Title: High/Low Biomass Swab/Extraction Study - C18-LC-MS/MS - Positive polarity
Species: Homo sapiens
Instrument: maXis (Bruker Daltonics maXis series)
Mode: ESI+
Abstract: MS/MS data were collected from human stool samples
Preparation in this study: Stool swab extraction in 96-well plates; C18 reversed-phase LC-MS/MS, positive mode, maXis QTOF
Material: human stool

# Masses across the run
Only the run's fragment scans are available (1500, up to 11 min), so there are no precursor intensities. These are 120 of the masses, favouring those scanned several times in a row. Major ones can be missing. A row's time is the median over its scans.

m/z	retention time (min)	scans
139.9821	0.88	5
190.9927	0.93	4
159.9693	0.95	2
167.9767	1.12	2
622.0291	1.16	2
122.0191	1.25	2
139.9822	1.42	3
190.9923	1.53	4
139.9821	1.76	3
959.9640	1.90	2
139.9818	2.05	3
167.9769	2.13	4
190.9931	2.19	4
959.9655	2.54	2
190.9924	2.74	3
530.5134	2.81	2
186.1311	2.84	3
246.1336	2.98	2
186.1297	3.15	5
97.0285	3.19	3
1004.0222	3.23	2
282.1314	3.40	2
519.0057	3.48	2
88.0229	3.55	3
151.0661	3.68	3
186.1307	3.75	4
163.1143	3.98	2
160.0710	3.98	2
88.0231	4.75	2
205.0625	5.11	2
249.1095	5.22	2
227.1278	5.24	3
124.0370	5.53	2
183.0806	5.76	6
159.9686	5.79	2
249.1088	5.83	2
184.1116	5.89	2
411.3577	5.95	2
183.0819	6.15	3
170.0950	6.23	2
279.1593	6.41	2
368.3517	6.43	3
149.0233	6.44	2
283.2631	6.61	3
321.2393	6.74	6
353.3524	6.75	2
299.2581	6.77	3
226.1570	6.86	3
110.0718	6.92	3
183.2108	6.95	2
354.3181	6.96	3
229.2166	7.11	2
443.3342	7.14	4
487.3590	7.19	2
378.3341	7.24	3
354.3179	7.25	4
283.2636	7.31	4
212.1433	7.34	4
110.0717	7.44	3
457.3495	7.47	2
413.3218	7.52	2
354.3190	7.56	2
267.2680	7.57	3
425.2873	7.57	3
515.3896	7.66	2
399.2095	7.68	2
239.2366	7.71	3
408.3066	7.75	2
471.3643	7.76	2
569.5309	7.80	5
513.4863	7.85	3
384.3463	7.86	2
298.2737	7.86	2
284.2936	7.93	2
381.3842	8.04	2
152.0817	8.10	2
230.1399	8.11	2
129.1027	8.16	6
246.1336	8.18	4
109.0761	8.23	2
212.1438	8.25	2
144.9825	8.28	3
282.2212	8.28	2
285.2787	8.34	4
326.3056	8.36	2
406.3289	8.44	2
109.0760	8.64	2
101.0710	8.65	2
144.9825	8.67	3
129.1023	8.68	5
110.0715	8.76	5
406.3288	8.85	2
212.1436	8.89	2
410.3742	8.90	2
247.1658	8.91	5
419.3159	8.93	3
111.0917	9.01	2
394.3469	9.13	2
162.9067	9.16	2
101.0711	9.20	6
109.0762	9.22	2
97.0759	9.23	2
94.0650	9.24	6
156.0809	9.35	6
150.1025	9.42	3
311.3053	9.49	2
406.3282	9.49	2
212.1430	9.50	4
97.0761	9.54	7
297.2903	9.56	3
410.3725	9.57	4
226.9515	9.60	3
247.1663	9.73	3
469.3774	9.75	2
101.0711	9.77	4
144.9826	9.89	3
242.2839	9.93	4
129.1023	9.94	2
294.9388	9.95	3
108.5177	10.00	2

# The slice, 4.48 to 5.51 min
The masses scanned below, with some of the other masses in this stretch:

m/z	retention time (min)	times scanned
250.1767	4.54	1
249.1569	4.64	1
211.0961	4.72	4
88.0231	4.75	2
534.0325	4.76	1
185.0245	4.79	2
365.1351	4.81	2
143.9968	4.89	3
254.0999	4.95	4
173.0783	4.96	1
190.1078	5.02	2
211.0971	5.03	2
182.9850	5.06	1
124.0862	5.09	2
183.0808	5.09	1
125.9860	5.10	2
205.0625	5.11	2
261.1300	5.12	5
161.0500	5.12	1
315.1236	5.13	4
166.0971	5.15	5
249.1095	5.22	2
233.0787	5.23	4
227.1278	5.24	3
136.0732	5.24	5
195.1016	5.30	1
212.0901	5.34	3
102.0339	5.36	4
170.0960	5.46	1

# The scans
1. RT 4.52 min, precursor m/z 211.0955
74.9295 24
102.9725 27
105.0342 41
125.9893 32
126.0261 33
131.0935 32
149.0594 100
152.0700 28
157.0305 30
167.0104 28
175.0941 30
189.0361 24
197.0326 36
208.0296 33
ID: Ion formula probably C11H15O4+. A better scan would help confirm this. Some main peaks are unassigned, so the spectrum may be mixed.

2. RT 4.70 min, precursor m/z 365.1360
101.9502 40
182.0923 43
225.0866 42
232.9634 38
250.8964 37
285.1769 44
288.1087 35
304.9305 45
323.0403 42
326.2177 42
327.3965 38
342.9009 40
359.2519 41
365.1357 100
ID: Ion formula probably C20H22NaO5+. This ion alone may not settle the call. Some main peaks are unassigned, so the spectrum may be mixed.

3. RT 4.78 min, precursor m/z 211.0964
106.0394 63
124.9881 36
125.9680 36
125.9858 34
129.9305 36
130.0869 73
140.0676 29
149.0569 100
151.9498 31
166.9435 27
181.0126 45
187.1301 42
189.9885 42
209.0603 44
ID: Ion formula probably C11H15O4+. A better scan would help confirm this. Some main peaks are unassigned, so the spectrum may be mixed.

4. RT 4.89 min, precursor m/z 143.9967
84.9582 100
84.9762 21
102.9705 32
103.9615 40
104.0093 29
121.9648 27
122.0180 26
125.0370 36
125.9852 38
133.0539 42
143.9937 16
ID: Likely inorganic or metal-containing ion. A better scan would help confirm this.

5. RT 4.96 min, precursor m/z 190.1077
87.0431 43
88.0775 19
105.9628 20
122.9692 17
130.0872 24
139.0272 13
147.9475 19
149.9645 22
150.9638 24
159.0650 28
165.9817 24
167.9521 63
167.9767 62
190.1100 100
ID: Losses from the precursor: CH5N to 159.0650, C2H4O2 to 130.0872. Fragments with one fitting formula: 87.0431 C4H7O2+.

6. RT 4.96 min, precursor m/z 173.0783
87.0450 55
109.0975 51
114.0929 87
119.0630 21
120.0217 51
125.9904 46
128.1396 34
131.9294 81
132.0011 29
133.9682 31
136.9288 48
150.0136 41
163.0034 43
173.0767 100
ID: Possibly a dimer of the ion at 87.0450.

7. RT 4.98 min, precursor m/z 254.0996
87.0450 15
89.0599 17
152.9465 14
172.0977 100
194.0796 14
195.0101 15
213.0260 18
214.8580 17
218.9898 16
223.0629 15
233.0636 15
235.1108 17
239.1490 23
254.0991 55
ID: Ion formula probably C10H17NNaO5+.

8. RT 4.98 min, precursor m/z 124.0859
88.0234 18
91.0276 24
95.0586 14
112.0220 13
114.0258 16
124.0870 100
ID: Ion formula probably C6H10N3+. A better scan would help confirm this.

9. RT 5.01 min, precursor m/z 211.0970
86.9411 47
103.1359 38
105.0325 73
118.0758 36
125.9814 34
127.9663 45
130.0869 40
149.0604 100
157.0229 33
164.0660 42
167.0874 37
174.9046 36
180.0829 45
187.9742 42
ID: Ion formula probably C11H15O4+. Some main peaks are unassigned, so the spectrum may be mixed.

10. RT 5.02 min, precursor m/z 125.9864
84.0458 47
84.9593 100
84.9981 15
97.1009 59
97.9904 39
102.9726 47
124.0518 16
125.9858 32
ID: Losses from the precursor: CO to 97.9904.

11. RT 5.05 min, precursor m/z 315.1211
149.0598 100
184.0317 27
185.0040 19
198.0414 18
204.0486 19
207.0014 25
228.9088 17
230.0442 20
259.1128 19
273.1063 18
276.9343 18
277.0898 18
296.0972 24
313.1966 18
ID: Ion formula probably C18H19O5+. A better scan would help confirm this. Some main peaks are unassigned, so the spectrum may be mixed.

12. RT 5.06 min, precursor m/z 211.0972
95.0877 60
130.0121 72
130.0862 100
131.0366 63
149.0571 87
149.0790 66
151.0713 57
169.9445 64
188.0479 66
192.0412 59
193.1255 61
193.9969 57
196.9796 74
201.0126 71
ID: Ion formula probably C11H15O4+. A better scan would help confirm this. Some main peaks are unassigned, so the spectrum may be mixed.

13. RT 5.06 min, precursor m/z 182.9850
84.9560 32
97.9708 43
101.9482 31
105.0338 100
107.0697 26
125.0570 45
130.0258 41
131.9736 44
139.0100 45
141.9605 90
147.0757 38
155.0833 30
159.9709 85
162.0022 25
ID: Not annotated.

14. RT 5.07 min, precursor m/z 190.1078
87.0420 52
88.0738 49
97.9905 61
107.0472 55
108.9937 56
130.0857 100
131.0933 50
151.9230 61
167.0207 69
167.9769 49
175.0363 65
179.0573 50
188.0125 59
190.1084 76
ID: Ion formula probably C8H16NO4+. Some main peaks are unassigned, so the spectrum may be mixed.

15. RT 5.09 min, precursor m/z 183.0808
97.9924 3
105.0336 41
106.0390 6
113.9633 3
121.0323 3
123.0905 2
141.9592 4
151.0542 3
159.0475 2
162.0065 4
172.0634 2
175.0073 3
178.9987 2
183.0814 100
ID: Tentatively Benzophenone, O=C(c1ccccc1)c1ccccc1 (C13H10O, [M+H]+). Likely class: Benzene and substituted derivatives.
Chance of each structure for C13H10O [M+H]+:
- Benzophenone, O=C(c1ccccc1)c1ccccc1, p=0.62
- not listed, p=0.38
Peak assignments:
- 105.0336: C7H5O+
- 151.0542: C12H7+
- 183.0814: C13H11O+ (precursor)

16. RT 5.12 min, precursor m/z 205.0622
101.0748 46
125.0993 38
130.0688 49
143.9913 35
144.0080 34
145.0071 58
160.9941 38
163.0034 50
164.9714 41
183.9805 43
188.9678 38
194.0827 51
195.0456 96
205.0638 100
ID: Appears at about the same time as scan 15, and together they fit one molecule, C13H10O, as [M+H]+ there and [M+Na]+ here. The ion is then C13H10NaO+.

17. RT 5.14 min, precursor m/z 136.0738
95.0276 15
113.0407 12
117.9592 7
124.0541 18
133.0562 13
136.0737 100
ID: Ion formula probably C6H11NNaO+. A better scan would help confirm this.

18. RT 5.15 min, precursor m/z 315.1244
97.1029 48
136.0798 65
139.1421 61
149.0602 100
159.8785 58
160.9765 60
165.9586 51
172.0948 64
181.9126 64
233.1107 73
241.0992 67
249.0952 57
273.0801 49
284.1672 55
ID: Ion formula probably C18H19O5+. A better scan would help confirm this. Some main peaks are unassigned, so the spectrum may be mixed.

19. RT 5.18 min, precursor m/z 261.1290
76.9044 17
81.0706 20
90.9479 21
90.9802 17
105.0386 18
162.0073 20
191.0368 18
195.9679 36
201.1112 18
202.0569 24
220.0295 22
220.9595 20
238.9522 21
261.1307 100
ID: Losses from the precursor: C3H9N to 202.0569. Fragments with one fitting formula: 81.0706 C6H9+.

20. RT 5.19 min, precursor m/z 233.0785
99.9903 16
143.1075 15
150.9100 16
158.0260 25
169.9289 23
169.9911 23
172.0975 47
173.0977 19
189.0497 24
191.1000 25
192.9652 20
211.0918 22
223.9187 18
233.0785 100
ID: Ion formula probably C11H14NaO4+. This ion alone may not settle the call. Some main peaks are unassigned, so the spectrum may be mixed.

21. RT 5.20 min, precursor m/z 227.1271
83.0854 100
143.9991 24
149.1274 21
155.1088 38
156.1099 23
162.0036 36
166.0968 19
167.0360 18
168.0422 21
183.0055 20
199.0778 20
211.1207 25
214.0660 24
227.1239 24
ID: Ion formula probably C12H19O4+. A better scan would help confirm this. Some main peaks are unassigned, so the spectrum may be mixed.

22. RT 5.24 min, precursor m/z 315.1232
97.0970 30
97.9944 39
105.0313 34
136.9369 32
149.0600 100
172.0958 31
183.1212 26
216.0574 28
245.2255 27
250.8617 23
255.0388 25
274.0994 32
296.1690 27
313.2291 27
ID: Ion formula probably C18H19O5+. Some main peaks are unassigned, so the spectrum may be mixed.

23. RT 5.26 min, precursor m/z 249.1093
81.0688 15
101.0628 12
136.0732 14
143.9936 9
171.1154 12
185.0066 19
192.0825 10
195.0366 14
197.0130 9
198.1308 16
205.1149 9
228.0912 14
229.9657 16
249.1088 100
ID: Ion formula probably C12H18NaO4+. A better scan would help confirm this.

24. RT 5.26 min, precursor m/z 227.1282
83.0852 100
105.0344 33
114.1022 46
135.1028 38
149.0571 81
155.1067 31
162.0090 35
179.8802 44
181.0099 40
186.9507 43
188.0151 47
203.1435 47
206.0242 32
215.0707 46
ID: Ion formula probably C12H19O4+. Some main peaks are unassigned, so the spectrum may be mixed.

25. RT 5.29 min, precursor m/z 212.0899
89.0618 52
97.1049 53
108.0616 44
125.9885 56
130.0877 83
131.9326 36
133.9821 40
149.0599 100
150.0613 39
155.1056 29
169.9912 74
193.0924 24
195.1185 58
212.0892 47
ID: Ion formula probably C8H15NNaO4+. This ion alone may not settle the call. Some main peaks are unassigned, so the spectrum may be mixed.

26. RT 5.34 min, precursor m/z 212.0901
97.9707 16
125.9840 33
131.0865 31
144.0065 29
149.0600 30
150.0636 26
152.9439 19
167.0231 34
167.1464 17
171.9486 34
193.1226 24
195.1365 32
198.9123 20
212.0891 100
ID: Ion formula probably C8H15NNaO4+. This ion alone may not settle the call. Some main peaks are unassigned, so the spectrum may be mixed.

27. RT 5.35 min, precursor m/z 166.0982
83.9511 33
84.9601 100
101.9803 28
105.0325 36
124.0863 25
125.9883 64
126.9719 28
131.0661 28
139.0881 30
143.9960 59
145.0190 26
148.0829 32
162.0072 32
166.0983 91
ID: Losses from the precursor: HCN to 139.0881, C2H2O to 124.0863. Fragments with one fitting formula: 139.0881 C7H11N2O+.

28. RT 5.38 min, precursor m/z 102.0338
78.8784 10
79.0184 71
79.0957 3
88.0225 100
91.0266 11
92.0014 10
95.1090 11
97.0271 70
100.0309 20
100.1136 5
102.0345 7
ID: Unknown.

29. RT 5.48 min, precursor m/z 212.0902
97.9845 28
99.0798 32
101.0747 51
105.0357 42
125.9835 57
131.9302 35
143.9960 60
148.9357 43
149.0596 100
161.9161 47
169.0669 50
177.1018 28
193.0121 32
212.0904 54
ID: Ion formula probably C8H15NNaO4+. This ion alone may not settle the call. Some main peaks are unassigned, so the spectrum may be mixed.

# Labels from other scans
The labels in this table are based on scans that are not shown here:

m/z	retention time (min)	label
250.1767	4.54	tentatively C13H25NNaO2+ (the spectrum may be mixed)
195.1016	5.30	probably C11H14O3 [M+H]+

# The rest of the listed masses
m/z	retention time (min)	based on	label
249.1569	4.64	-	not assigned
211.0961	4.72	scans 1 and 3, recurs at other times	tentatively C11H15O4+ (the spectrum may be mixed) (perhaps background, or a peak's tail)
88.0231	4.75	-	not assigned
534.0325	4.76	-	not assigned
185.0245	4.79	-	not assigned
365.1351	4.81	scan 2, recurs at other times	tentatively C20H22NaO5+ (the spectrum may be mixed) (perhaps background, or a peak's tail)
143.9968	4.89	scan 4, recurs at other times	probably an inorganic or metal-containing ion (perhaps background, or a peak's tail)
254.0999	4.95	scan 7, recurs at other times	tentatively C10H17NNaO5+ (perhaps background, or a peak's tail)
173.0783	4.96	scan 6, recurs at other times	not assigned (perhaps background, or a peak's tail)
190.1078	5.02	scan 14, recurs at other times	tentatively C8H16NO4+ (the spectrum may be mixed) (perhaps background, or a peak's tail)
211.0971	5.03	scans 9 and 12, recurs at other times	tentatively C11H15O4+ (the spectrum may be mixed) (perhaps background, or a peak's tail)
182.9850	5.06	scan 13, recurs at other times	not assigned (perhaps background, or a peak's tail)
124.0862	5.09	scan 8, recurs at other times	tentatively C6H10N3+ (perhaps background, or a peak's tail)
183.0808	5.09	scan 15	tentatively Benzophenone, C13H10O [M+H]+, usually a lab contaminant
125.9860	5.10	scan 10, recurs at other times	not assigned (perhaps background, or a peak's tail)
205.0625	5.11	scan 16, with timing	probably [M+Na]+ of the molecule that gives 183.0808 (tentatively Benzophenone), usually a lab contaminant
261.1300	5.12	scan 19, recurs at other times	not assigned (perhaps background, or a peak's tail)
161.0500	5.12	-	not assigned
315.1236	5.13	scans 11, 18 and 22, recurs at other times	tentatively C18H19O5+ (the spectrum may be mixed) (perhaps background, or a peak's tail)
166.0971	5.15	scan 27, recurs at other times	not assigned (perhaps background, or a peak's tail)
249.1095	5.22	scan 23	tentatively C12H18NaO4+
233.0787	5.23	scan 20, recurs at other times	tentatively C11H14NaO4+ (the spectrum may be mixed) (perhaps background, or a peak's tail)
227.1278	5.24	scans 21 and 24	tentatively C12H19O4+ (the spectrum may be mixed)
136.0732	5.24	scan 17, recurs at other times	tentatively C6H11NNaO+ (perhaps background, or a peak's tail)
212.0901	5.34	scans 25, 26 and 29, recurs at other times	tentatively C8H15NNaO4+ (the spectrum may be mixed) (perhaps background, or a peak's tail)
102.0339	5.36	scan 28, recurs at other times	not assigned (perhaps background, or a peak's tail)
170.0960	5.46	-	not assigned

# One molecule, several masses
- At 5.09 min, 2 masses probably come from one molecule, tentatively Benzophenone (C13H10O), usually a lab contaminant: 183.0808 [M+H]+ and 205.0625 [M+Na]+.